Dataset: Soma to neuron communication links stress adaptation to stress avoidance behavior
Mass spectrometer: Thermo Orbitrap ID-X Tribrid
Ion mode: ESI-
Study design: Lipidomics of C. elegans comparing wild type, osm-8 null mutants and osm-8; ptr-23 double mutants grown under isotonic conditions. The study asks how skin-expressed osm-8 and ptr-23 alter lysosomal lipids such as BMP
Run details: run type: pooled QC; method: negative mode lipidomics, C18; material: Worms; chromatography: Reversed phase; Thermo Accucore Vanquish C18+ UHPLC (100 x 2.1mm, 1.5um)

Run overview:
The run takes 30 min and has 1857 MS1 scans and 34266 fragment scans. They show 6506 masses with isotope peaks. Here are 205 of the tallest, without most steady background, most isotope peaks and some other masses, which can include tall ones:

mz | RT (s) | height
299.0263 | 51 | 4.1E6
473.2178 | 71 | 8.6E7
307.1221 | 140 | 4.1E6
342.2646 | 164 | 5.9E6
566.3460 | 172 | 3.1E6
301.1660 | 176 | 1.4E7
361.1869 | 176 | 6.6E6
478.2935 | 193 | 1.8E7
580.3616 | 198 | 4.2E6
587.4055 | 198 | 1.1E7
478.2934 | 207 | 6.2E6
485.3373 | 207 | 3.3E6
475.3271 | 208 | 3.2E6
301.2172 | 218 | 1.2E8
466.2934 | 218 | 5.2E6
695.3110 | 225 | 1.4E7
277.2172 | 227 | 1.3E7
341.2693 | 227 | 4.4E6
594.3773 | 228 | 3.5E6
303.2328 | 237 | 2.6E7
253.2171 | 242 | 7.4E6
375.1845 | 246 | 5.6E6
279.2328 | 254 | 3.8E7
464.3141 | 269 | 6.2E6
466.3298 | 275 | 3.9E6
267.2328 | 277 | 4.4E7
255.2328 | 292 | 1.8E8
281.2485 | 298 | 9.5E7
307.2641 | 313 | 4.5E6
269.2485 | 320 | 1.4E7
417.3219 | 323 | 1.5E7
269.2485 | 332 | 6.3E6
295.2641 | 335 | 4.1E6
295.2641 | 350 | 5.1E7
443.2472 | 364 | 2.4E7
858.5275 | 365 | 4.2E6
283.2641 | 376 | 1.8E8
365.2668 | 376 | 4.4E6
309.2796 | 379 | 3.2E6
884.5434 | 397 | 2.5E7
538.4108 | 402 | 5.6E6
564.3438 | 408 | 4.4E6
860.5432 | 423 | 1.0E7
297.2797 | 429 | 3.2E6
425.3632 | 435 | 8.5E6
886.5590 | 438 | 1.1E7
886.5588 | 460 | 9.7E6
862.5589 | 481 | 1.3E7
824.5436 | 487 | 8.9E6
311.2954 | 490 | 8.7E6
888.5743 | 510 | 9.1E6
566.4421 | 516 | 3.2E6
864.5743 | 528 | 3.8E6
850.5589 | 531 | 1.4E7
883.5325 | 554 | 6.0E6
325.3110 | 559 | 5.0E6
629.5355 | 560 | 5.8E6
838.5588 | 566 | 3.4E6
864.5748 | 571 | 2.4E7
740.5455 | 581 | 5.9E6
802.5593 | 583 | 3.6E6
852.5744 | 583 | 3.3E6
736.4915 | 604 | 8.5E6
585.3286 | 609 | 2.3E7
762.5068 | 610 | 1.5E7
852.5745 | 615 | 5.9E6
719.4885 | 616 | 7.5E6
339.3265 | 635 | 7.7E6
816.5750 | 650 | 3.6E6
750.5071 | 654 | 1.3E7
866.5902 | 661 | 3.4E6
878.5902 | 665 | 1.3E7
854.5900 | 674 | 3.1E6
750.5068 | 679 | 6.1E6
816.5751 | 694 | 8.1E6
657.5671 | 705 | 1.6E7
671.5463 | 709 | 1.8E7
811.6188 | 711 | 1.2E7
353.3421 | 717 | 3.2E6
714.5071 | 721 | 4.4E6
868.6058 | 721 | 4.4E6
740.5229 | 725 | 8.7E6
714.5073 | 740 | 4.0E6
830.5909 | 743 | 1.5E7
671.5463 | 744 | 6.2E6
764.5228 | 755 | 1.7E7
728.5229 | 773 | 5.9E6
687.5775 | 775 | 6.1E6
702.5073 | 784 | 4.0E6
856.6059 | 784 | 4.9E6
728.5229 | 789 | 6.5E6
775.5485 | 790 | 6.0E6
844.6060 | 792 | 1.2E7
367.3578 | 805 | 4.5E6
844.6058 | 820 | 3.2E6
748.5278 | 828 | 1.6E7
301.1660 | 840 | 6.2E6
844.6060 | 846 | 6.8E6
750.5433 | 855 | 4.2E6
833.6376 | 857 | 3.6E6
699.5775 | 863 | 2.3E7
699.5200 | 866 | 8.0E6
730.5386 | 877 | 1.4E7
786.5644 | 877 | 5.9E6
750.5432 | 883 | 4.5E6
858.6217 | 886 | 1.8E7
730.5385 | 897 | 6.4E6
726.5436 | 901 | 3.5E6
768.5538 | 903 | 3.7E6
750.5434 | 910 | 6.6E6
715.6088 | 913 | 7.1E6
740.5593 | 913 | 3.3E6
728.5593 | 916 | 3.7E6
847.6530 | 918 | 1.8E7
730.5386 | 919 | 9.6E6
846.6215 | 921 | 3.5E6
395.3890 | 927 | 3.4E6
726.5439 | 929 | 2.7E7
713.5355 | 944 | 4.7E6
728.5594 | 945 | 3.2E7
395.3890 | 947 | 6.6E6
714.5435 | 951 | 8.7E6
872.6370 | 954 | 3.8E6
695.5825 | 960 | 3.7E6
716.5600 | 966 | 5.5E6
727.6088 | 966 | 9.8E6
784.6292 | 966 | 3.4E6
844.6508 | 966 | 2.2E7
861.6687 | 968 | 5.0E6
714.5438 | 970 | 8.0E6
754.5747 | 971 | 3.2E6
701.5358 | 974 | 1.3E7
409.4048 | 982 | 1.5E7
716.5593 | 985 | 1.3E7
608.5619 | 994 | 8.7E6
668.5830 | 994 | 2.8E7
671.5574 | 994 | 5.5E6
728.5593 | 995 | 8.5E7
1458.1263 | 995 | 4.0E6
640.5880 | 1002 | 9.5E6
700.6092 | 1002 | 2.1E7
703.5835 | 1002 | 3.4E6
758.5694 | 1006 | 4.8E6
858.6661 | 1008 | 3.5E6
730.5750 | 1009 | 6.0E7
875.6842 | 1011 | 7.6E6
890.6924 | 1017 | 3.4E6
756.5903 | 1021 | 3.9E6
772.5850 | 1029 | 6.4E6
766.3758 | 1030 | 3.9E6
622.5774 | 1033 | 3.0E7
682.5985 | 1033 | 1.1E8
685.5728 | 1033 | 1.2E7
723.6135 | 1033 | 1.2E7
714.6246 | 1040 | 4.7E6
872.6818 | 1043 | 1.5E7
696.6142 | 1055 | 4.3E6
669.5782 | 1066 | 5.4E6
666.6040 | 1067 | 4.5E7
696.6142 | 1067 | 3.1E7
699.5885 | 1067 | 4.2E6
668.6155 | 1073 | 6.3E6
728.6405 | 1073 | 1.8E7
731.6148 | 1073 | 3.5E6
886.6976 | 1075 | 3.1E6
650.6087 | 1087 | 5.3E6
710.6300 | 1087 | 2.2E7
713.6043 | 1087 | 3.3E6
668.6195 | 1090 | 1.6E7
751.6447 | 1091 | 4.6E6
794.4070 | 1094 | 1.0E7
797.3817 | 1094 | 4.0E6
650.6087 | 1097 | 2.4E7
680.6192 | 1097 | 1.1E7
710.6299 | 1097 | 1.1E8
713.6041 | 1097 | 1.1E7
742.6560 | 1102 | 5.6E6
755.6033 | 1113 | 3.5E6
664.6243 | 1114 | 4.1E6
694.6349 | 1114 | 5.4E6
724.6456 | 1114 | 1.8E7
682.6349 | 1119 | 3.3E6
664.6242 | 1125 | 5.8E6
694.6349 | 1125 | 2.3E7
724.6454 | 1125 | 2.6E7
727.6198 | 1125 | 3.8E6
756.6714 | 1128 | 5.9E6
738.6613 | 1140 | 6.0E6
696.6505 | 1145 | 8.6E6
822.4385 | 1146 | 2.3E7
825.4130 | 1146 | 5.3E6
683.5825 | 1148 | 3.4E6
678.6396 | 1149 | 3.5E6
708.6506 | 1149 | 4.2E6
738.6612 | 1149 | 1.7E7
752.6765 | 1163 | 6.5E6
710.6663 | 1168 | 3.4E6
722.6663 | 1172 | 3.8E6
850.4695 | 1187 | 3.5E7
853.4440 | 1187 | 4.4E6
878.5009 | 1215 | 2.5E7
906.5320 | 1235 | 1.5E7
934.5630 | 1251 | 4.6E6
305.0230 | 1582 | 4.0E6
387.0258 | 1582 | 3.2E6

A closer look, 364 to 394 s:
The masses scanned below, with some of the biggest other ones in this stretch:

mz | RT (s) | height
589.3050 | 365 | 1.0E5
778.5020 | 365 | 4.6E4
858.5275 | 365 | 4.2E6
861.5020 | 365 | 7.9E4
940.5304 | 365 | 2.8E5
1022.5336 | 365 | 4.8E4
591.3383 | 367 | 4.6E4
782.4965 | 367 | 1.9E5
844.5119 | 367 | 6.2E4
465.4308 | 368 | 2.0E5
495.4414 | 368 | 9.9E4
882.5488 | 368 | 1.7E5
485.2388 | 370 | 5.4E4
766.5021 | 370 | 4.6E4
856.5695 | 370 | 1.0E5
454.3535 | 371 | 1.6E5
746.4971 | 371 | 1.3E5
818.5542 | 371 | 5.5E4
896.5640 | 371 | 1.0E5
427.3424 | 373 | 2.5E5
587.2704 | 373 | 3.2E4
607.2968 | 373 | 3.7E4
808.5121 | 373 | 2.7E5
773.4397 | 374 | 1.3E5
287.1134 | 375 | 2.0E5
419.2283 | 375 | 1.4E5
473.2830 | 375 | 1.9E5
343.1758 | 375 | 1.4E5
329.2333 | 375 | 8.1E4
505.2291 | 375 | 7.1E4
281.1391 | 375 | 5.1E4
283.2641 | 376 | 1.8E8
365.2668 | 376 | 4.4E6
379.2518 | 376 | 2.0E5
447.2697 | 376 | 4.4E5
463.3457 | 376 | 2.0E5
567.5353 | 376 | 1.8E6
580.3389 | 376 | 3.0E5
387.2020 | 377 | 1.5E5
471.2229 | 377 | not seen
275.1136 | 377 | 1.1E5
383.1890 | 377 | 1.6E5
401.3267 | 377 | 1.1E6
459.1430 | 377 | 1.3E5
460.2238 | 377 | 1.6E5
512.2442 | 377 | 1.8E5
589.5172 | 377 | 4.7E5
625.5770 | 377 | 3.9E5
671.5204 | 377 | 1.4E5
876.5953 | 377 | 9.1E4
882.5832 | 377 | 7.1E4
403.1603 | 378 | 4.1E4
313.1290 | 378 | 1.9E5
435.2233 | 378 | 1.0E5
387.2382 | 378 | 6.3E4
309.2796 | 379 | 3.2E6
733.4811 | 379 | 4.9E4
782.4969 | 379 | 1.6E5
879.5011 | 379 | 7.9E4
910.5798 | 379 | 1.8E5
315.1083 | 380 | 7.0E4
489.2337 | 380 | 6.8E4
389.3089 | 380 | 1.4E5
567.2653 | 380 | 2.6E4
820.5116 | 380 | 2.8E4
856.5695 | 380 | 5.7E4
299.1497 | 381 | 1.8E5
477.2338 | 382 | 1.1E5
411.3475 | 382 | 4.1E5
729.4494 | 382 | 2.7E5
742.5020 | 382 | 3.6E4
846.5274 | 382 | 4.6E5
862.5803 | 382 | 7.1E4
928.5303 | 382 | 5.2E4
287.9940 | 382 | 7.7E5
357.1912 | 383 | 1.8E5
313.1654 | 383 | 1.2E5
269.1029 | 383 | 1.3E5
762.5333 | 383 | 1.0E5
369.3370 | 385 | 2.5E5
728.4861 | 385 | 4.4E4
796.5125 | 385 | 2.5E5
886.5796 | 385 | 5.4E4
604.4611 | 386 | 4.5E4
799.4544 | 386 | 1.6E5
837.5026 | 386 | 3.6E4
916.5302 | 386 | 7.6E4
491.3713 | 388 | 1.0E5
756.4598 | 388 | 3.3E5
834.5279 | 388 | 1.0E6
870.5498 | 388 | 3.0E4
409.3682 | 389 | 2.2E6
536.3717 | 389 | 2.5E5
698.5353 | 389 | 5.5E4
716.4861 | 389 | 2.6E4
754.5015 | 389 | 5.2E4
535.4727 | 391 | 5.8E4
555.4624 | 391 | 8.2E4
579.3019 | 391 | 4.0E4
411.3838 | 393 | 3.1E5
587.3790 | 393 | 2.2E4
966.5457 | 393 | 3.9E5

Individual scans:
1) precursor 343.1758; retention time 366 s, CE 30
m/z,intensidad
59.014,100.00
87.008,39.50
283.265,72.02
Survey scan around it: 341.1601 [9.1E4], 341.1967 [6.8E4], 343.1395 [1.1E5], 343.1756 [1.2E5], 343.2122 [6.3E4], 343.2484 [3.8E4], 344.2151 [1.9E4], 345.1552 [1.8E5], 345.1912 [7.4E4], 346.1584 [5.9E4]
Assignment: Composition C17H27O7-; not identified further. A better scan would help confirm this. Estimated probability 0.94. The spectrum may be mixed.
Peak formulas, by exact mass: 87.008: C3H3O3- | 59.014: C2H3O2-

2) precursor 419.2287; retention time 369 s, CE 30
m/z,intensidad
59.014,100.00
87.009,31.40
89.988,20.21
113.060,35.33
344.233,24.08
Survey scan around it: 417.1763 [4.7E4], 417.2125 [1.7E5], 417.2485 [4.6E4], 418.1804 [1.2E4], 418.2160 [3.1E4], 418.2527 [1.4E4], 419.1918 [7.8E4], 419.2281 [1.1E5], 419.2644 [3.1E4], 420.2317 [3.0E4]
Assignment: Composition C20H35O9-; not identified further. A better scan would help confirm this. Estimated probability 0.92. The spectrum may be mixed.
Peak formulas, by exact mass: 113.060: C6H9O2- | 87.009: C3H3O3- | 59.014: C2H3O2-

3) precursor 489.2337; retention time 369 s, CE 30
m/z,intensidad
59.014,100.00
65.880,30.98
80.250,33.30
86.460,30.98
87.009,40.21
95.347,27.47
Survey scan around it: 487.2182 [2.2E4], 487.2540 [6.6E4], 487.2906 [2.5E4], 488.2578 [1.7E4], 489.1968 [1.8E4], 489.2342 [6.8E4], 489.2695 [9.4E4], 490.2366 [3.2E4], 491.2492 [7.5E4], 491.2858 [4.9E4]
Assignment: Tentative composition C23H37O11-. Another ion of the same compound would help confirm this. Estimated probability 0.78. The spectrum may be mixed.
Peak formulas, by exact mass: 87.009: C3H3O3- | 59.014: C2H3O2-

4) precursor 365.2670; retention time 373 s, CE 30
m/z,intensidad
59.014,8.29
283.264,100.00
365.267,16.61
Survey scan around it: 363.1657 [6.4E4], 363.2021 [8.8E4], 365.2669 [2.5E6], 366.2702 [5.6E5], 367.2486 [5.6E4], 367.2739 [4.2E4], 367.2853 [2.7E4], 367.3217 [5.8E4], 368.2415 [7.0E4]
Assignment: Tentative composition C20H38NaO4-. Another ion of the same compound would help confirm this. Estimated probability 0.77.
Peak formulas, by exact mass: 365.267: C20H38NaO4- (precursor) | 283.264: C18H35O2- | 59.014: C2H3O2-

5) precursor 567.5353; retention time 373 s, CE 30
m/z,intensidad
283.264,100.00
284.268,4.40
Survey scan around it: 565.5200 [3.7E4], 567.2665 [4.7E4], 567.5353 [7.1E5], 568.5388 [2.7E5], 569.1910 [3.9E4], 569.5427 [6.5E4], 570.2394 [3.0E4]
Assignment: Composition C36H71O4-; not identified further. Estimated probability 1.00.
Peak formulas, by exact mass: 283.264: C18H35O2-

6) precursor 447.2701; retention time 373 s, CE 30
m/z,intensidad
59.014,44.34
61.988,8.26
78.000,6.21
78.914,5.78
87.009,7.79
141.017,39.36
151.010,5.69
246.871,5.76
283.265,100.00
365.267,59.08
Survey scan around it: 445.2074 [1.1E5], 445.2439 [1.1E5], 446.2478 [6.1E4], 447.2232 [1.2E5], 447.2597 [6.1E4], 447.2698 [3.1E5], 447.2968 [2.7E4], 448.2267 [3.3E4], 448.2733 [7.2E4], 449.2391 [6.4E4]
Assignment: No formula scored well. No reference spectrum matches.

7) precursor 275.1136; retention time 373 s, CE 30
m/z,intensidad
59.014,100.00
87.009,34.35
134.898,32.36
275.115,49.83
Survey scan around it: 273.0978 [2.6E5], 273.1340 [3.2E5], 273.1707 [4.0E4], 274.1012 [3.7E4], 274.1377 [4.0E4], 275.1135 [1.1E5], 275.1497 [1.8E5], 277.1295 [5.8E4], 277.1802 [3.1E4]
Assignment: Tentative composition C12H19O7-. Estimated probability 0.74. The spectrum may be mixed.
Peak formulas, by exact mass: 275.115: C12H19O7- (precursor) | 87.009: C3H3O3- | 59.014: C2H3O2-

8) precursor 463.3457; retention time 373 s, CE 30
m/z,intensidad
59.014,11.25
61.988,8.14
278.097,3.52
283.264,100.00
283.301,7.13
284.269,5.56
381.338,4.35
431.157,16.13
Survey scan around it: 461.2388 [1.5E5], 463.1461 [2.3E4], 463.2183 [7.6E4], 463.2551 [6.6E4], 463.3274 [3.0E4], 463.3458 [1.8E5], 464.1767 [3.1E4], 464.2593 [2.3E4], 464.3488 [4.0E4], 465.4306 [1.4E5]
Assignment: Tentative formulas, best first: C25H51O5S-, score 0.36. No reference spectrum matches. The spectrum may be mixed.

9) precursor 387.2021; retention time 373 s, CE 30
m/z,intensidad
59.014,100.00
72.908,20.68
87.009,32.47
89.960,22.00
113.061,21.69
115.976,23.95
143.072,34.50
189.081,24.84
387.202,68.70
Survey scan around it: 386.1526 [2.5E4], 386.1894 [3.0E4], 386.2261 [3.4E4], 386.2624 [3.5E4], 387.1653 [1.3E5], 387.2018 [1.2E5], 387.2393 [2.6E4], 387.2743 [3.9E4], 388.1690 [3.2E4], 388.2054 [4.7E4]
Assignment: Tentative composition C19H31O8-. A better scan would help confirm this. Estimated probability 0.88. The spectrum may be mixed.
Peak formulas, by exact mass: 387.202: C19H31O8- (precursor) | 143.072: C7H11O3- | 113.061: C6H9O2- | 87.009: C3H3O3- | 59.014: C2H3O2-

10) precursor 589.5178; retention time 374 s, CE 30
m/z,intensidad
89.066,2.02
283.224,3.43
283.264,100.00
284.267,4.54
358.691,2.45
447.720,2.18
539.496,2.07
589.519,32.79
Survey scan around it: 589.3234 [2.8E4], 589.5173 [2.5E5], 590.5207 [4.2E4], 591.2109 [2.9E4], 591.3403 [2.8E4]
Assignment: Composition C36H70NaO4-; not identified further. Another ion of the same compound would help confirm this. Estimated probability 0.96.
Peak formulas, by exact mass: 589.519: C36H70NaO4- (precursor) | 283.264: C18H35O2-

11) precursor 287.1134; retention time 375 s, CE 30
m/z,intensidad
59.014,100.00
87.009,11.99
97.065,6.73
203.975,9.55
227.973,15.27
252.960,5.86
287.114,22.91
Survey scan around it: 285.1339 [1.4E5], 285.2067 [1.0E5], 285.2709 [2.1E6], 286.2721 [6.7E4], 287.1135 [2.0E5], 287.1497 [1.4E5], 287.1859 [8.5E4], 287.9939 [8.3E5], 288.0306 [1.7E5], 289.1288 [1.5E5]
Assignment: Tentative composition C13H19O7-. Estimated probability 0.56. The spectrum may be mixed.
Peak formulas, by exact mass: 287.114: C13H19O7- (precursor) | 97.065: C6H9O- | 87.009: C3H3O3- | 59.014: C2H3O2-

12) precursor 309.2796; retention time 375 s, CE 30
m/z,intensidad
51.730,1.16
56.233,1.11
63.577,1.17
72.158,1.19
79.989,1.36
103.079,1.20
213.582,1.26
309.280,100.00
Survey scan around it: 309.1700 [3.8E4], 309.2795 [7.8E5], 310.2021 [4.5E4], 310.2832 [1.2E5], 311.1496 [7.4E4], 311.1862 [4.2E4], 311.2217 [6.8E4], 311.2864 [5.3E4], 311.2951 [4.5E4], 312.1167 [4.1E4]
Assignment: Tentative composition C20H37O2-. A better scan would help confirm this.

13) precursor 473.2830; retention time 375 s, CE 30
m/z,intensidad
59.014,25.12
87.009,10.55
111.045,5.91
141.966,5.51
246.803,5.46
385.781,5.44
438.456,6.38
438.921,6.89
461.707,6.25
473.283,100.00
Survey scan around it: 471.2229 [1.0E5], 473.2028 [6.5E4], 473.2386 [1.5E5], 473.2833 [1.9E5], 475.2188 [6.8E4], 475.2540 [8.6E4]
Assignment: No formula scored well. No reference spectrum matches. The spectrum may be mixed.

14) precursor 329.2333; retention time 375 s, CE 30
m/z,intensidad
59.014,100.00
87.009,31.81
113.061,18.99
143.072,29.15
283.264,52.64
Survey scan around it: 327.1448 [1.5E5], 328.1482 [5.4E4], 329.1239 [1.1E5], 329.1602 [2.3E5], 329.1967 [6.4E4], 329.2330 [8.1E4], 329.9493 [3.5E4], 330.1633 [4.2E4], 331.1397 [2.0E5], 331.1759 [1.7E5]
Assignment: Tentative composition C18H33O5-. A better scan would help confirm this. Estimated probability 0.83. The spectrum may be mixed.
Peak formulas, by exact mass: 143.072: C7H11O3- | 113.061: C6H9O2- | 87.009: C3H3O3- | 59.014: C2H3O2-

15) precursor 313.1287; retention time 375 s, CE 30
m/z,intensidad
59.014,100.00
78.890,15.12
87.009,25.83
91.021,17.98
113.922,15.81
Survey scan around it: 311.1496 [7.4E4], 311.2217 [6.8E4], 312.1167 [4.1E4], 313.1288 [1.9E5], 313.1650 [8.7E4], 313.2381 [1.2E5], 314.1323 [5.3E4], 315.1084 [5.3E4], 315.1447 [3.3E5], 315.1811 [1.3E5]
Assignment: Composition C15H21O7-; not identified further. A better scan would help confirm this. Estimated probability 0.96. The spectrum may be mixed.
Peak formulas, by exact mass: 87.009: C3H3O3- | 59.014: C2H3O2-

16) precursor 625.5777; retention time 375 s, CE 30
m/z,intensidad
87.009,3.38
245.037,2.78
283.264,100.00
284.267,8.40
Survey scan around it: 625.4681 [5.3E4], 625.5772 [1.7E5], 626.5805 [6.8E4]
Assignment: Tentative composition C39H77O5-. A better scan would help confirm this. Estimated probability 0.80.
Peak formulas, by exact mass: 283.264: C18H35O2-

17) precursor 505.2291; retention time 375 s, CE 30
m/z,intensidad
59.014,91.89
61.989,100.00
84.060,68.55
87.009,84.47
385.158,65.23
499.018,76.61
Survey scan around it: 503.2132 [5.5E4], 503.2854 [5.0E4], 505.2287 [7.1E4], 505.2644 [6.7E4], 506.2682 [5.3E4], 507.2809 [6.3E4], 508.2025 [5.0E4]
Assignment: Tentative composition C23H37O12-. Another ion of the same compound would help confirm this. Much of the strong signal is not assigned to this ion.

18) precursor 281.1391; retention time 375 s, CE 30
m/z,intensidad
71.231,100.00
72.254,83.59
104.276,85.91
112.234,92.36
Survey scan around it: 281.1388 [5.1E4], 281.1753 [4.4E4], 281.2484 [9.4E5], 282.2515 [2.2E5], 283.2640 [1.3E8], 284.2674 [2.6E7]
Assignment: Tentative composition C15H21O5-. Another ion of the same compound would help confirm this. The spectrum may be mixed.

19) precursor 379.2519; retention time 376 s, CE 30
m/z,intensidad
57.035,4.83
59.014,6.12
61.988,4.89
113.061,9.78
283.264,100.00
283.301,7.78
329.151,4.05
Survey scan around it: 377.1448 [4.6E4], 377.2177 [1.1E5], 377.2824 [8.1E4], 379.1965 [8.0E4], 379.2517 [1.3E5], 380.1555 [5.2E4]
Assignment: Ion C19H39O5S-; neutral C19H40O5S, RDBE 0; structure open.
Peak formulas, by exact mass: 283.301: C19H39O- | 283.264: C18H35O2- | 113.061: C6H9O2- | 59.014: C2H3O2- | 57.035: C3H5O-

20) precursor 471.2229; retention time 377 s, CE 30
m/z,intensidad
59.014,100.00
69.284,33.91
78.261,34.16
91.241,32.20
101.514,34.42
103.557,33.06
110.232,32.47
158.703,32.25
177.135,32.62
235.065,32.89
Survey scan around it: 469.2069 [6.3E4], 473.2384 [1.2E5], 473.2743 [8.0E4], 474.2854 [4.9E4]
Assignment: Tentative composition C23H35O10-. Another ion of the same compound would help confirm this. Much of the strong signal is not assigned to this ion.

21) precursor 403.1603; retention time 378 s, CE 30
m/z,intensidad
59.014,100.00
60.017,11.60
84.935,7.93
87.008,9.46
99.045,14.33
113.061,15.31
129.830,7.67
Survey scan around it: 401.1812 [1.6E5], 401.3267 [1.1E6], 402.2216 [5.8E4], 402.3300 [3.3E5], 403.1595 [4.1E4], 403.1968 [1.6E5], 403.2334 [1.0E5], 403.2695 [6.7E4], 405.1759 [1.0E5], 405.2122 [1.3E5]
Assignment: Composition C18H27O10-; not identified further. Estimated probability 0.96.
Peak formulas, by exact mass: 113.061: C6H9O2- | 99.045: C5H7O2- | 87.008: C3H3O3- | 59.014: C2H3O2-

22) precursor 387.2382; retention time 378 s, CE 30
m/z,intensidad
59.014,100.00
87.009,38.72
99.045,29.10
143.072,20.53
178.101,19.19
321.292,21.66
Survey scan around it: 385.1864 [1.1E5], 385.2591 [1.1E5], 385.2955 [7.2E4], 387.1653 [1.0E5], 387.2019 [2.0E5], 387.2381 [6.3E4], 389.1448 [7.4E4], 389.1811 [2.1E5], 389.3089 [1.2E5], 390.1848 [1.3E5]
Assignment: Composition C20H35O7-; not identified further. Another ion of the same compound would help confirm this. Estimated probability 0.96.
Peak formulas, by exact mass: 178.101: C11H14O2-• | 143.072: C7H11O3- | 99.045: C5H7O2- | 87.009: C3H3O3- | 59.014: C2H3O2-

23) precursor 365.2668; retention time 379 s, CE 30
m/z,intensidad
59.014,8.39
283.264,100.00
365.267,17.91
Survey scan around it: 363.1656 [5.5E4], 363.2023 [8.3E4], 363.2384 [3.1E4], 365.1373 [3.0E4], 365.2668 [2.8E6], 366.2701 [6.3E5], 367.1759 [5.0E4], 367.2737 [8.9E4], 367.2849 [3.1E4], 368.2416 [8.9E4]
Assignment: Tentative composition C20H38NaO4-. Another ion of the same compound would help confirm this. Estimated probability 0.88.
Peak formulas, by exact mass: 365.267: C20H38NaO4- (precursor) | 283.264: C18H35O2- | 59.014: C2H3O2-

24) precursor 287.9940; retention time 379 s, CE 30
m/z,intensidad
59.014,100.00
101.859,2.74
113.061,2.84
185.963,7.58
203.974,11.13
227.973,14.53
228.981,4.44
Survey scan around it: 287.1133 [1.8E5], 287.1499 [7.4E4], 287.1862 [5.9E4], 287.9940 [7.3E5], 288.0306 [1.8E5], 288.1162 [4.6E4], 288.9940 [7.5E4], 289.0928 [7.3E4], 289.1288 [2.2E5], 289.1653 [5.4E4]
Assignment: Neutral losses: C2H4O2 to 227.973. Tentative formulas, best first: C6H11NO8PS-, score 0.45. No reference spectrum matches.

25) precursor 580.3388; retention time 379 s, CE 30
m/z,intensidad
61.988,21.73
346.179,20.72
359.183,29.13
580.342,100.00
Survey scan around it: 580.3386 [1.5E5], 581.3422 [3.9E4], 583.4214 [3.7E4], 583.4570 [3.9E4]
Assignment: Tentative composition C33H46N3O6-. A better scan would help confirm this. Estimated probability 0.79.
Peak formulas, by exact mass: 580.342: C33H46N3O6- (precursor) | 346.179: C20H26O5-•

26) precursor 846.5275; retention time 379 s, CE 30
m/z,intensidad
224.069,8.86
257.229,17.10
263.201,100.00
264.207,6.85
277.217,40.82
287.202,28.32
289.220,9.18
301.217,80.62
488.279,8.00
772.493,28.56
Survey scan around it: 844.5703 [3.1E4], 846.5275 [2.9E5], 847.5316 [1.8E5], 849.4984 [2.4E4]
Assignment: PC 37:8, C45H74NO8P, [M+CH3COO]-; phosphatidylcholine by its class-specific fragments.
Peak formulas, by exact mass: 772.493: C44H71NO8P- | 488.279: C24H43NO7P- | 301.217: C20H29O2- | 287.202: C19H27O2- | 277.217: C18H29O2- | 263.201: C17H27O2- | 224.069: C7H15NO5P-

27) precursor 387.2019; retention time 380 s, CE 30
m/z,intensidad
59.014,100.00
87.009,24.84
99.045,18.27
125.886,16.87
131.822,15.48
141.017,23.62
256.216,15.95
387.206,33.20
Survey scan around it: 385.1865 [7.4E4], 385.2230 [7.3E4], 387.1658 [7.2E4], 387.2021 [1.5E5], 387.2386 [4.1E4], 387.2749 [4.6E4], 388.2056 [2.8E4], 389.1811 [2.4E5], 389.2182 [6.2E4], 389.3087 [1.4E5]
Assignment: Tentative composition C19H31O8-. Estimated probability 0.57. The spectrum may be mixed.
Peak formulas, by exact mass: 387.206: C19H31O8- (precursor) | 99.045: C5H7O2- | 87.009: C3H3O3- | 59.014: C2H3O2-

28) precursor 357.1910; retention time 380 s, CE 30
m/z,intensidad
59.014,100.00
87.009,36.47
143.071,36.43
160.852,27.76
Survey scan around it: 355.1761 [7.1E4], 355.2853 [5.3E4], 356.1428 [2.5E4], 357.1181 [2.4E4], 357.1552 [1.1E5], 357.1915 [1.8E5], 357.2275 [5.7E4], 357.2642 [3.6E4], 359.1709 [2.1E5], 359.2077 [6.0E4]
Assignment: Tentative composition C18H29O7-. Estimated probability 0.70. The spectrum may be mixed.
Peak formulas, by exact mass: 143.071: C7H11O3- | 87.009: C3H3O3- | 59.014: C2H3O2-

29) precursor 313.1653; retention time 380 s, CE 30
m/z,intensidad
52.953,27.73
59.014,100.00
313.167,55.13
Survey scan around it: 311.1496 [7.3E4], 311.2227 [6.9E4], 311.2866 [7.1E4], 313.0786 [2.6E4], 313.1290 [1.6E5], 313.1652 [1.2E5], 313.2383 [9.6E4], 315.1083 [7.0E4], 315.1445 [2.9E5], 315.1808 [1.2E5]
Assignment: Tentative composition C16H25O6-. A better scan would help confirm this. Estimated probability 0.89. The spectrum may be mixed.
Peak formulas, by exact mass: 313.167: C16H25O6- (precursor) | 59.014: C2H3O2-

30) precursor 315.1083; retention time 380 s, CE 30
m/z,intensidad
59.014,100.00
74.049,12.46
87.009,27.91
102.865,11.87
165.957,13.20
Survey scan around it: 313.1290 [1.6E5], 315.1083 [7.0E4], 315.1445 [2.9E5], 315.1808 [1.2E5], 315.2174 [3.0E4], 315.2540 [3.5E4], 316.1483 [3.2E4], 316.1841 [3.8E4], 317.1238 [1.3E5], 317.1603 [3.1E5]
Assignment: Composition C14H19O8-; not identified further. Estimated probability 0.94.
Peak formulas, by exact mass: 87.009: C3H3O3- | 59.014: C2H3O2-

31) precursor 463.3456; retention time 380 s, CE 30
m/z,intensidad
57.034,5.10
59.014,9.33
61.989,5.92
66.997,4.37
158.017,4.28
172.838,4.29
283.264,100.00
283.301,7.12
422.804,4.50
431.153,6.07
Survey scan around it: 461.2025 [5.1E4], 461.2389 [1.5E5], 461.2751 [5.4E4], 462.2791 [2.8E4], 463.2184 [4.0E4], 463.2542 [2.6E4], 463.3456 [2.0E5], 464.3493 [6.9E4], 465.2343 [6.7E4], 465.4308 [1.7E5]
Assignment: Tentative formulas, best first: C25H51O5S-, score 0.20. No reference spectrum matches.

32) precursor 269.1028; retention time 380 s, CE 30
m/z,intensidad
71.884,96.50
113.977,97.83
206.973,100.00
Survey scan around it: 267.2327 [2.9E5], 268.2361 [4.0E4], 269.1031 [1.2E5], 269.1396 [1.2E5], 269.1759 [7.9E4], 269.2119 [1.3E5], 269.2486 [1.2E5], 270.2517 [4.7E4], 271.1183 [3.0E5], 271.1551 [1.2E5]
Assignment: Tentative composition C13H17O6-. Another ion of the same compound would help confirm this. The spectrum may be mixed.

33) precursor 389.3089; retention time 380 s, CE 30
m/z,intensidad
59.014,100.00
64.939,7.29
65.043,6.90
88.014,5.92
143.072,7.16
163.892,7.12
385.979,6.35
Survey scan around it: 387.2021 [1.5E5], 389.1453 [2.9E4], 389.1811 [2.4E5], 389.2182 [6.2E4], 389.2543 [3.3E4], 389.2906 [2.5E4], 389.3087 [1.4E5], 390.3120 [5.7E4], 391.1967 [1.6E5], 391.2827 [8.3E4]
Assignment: Tentative formulas, best first: C22H45O3S-, score 0.17. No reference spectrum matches. The spectrum may be mixed.

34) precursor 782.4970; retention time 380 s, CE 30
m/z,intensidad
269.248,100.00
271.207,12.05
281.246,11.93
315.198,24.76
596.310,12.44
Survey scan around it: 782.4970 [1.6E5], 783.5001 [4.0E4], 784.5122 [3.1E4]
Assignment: Likely formula C42H74NO10P ([M-H]-, ion C42H73NO10P-). Estimated probability 0.71. Likely class: Glycerophospholipids.
Peak formulas, by exact mass: 271.207: C19H27O- | 269.248: C17H33O2-
Ranked candidates for C42H74NO10P [M-H]-: CCCCCCCCCCCCCCCCC(=O)OCC(COP(=O)(O)OCCN)OC(=O)CCCC=CCC1C=CC(=O)C1C=CC(O)CCCCC (in silico) (0.10) | CCCCCCCCCCCCCCCCC(=O)OC(COC(=O)CCCC=CCC1C=CC(=O)C1C=CC(O)CCCCC)COP(=O)(O)OCCN (in silico) (0.09) | other (0.81)

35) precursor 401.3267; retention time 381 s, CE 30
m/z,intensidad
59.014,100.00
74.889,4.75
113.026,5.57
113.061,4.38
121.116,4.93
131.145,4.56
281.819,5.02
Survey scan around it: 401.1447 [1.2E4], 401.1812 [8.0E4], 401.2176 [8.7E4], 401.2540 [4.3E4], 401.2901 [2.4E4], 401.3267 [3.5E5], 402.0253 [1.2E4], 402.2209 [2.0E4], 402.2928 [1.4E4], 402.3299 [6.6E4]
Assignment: Tentative composition C23H45O5-. Estimated probability 0.75.
Peak formulas, by exact mass: 131.145: C8H19O- | 113.061: C6H9O2- | 59.014: C2H3O2-

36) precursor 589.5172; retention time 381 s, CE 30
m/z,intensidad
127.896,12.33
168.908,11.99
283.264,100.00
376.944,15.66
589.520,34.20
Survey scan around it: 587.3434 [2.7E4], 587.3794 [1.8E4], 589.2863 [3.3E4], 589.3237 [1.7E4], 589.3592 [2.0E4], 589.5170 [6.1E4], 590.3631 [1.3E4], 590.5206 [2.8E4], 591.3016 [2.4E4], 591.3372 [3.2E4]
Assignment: Tentative composition C36H70NaO4-. Another ion of the same compound would help confirm this. Estimated probability 0.89. The spectrum may be mixed.
Peak formulas, by exact mass: 589.520: C36H70NaO4- (precursor) | 283.264: C18H35O2-

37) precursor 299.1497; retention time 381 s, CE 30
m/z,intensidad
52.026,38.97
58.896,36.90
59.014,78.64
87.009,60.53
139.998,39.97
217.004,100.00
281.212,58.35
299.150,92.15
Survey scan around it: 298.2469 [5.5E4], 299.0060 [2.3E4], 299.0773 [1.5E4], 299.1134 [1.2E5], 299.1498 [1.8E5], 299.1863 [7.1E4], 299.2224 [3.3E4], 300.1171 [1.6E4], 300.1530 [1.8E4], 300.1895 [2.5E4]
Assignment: Tentative composition C15H23O6-. A better scan would help confirm this. The spectrum may be mixed.

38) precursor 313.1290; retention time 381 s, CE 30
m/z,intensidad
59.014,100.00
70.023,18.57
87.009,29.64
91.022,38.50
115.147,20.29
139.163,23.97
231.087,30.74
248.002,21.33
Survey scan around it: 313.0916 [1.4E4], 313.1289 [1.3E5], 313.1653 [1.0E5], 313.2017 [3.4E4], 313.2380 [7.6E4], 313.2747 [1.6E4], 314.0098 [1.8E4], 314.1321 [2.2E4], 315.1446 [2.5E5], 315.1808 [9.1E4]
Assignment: Composition C15H21O7-; not identified further. A better scan would help confirm this. Estimated probability 0.96. The spectrum may be mixed.
Peak formulas, by exact mass: 231.087: C10H15O6- | 87.009: C3H3O3- | 59.014: C2H3O2-

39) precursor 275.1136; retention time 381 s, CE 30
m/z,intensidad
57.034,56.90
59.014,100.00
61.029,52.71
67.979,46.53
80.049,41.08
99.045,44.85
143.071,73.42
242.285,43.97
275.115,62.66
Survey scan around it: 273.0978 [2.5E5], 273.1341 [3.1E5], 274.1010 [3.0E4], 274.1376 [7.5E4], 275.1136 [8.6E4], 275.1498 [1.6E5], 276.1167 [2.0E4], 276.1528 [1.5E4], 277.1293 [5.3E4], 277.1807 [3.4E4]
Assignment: Tentative composition C12H19O7-. A better scan would help confirm this. Estimated probability 0.89. The spectrum may be mixed.
Peak formulas, by exact mass: 275.115: C12H19O7- (precursor) | 143.071: C7H11O3- | 99.045: C5H7O2- | 61.029: C2H5O2- | 59.014: C2H3O2- | 57.034: C3H5O-

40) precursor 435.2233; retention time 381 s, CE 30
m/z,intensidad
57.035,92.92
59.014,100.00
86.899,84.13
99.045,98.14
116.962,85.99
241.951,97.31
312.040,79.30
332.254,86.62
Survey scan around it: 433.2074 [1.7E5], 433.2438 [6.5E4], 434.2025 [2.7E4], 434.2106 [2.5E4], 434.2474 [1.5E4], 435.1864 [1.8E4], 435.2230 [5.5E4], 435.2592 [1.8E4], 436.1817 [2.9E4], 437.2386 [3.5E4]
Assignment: Composition C20H35O10-; not identified further. A better scan would help confirm this. Much of the strong signal is not assigned to this ion.

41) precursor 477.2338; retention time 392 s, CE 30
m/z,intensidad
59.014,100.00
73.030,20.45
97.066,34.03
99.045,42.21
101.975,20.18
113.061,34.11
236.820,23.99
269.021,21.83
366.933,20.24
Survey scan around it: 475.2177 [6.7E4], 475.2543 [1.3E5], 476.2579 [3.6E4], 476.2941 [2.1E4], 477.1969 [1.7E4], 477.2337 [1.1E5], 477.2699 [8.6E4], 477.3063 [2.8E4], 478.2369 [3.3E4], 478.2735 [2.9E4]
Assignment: Composition C22H37O11-; not identified further. Estimated probability 0.96.
Peak formulas, by exact mass: 113.061: C6H9O2- | 99.045: C5H7O2- | 97.066: C6H9O- | 73.030: C3H5O2- | 59.014: C2H3O2-

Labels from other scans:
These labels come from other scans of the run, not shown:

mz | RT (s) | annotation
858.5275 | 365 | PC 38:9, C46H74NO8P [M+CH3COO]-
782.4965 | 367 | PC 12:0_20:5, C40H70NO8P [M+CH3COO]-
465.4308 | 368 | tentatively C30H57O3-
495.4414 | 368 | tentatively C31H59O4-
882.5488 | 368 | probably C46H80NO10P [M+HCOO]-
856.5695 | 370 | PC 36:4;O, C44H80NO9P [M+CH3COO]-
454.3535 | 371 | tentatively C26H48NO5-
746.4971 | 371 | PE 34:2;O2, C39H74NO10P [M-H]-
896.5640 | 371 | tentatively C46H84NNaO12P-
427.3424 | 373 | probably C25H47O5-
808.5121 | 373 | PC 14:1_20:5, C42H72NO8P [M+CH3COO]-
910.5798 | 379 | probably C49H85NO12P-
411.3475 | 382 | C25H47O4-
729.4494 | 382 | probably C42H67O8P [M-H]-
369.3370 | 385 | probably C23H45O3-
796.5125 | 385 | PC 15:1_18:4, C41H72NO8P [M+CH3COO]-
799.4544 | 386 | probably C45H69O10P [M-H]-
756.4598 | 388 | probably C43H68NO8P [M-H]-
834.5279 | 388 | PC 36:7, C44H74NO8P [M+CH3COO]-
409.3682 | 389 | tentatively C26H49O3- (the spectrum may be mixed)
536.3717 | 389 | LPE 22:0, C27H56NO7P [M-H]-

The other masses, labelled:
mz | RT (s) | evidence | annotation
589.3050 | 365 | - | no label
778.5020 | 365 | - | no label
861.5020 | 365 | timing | probably [M+NO3]- of the molecule that gives 858.5275 (PC 38:9)
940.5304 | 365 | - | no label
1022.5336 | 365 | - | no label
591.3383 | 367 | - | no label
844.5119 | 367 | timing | probably [M+HCOO]- of the molecule that gives 858.5275 (PC 38:9)
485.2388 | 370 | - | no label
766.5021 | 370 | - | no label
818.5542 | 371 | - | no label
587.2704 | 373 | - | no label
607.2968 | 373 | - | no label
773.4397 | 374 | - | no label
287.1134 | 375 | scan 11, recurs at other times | tentatively C13H19O7- (the spectrum may be mixed) (perhaps background, or a peak's tail)
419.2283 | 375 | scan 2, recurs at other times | probably C20H35O9- (the spectrum may be mixed) (perhaps background, or a peak's tail)
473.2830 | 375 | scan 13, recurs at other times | no label (perhaps background, or a peak's tail)
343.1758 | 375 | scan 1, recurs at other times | probably C17H27O7- (the spectrum may be mixed) (perhaps background, or a peak's tail)
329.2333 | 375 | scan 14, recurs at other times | tentatively C18H33O5- (the spectrum may be mixed) (perhaps background, or a peak's tail)
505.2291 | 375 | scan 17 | tentatively C23H37O12- (the spectrum may be mixed)
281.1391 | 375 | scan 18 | tentatively C15H21O5- (the spectrum may be mixed)
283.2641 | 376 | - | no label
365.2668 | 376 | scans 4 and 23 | tentatively C20H38NaO4-
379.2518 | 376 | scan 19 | C19H39O5S-
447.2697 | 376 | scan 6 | no label
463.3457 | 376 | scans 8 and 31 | no label
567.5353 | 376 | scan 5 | C36H71O4-
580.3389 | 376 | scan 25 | tentatively C33H46N3O6-
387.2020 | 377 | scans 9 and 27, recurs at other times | tentatively C19H31O8- (the spectrum may be mixed) (perhaps background, or a peak's tail)
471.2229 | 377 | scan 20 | tentatively C23H35O10- (the spectrum may be mixed) (not in the survey scan, so doubtful)
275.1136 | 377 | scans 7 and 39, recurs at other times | tentatively C12H19O7- (the spectrum may be mixed) (perhaps background, or a peak's tail)
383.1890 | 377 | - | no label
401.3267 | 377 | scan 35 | tentatively C23H45O5-
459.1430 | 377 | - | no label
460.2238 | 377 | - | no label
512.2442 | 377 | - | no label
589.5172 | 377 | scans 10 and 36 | probably C36H70NaO4-
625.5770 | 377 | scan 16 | tentatively C39H77O5-
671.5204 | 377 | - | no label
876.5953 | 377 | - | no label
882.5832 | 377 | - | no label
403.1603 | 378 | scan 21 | C18H27O10-
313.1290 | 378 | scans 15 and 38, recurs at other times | probably C15H21O7- (the spectrum may be mixed) (perhaps background, or a peak's tail)
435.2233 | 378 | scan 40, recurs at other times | probably C20H35O10- (the spectrum may be mixed) (perhaps background, or a peak's tail)
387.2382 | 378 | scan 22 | probably C20H35O7-
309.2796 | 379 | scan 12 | tentatively C20H37O2-
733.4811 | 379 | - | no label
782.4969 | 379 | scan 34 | probably C42H74NO10P [M-H]-
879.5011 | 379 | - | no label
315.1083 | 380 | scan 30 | C14H19O8-
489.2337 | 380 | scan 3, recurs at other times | tentatively C23H37O11- (the spectrum may be mixed) (perhaps background, or a peak's tail)
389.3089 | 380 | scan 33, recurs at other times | no label (perhaps background, or a peak's tail)
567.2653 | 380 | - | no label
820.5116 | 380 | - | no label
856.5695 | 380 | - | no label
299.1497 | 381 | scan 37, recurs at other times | tentatively C15H23O6- (the spectrum may be mixed) (perhaps background, or a peak's tail)
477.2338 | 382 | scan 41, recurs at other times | C22H37O11- (perhaps background, or a peak's tail)
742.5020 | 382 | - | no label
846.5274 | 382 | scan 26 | PC 37:8, C45H74NO8P [M+CH3COO]-
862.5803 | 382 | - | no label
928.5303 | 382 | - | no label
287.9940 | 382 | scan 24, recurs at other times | no label (perhaps background, or a peak's tail)
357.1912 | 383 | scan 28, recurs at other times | tentatively C18H29O7- (the spectrum may be mixed) (perhaps background, or a peak's tail)
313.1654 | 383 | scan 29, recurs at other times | tentatively C16H25O6- (the spectrum may be mixed) (perhaps background, or a peak's tail)
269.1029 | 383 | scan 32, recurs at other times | tentatively C13H17O6- (the spectrum may be mixed) (perhaps background, or a peak's tail)
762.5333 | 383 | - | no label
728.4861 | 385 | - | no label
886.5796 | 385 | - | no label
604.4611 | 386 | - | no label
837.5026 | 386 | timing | probably [M+NO3]- of the molecule that gives 834.5279 (PC 36:7)
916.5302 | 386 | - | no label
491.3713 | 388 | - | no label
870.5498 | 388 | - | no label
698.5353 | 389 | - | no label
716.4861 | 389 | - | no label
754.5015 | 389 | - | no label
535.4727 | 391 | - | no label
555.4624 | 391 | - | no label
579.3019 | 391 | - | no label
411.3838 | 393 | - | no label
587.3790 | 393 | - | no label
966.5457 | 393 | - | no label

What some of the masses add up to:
- At 365 s, 3 masses probably come from one molecule, PC 38:9 (C46H74NO8P): 858.5275 [M+CH3COO]-, 844.5119 [M+HCOO]- and 861.5020 [M+NO3]-.
- At 388 s, 2 masses probably come from one molecule, PC 36:7 (C44H74NO8P): 834.5279 [M+CH3COO]- and 837.5026 [M+NO3]-.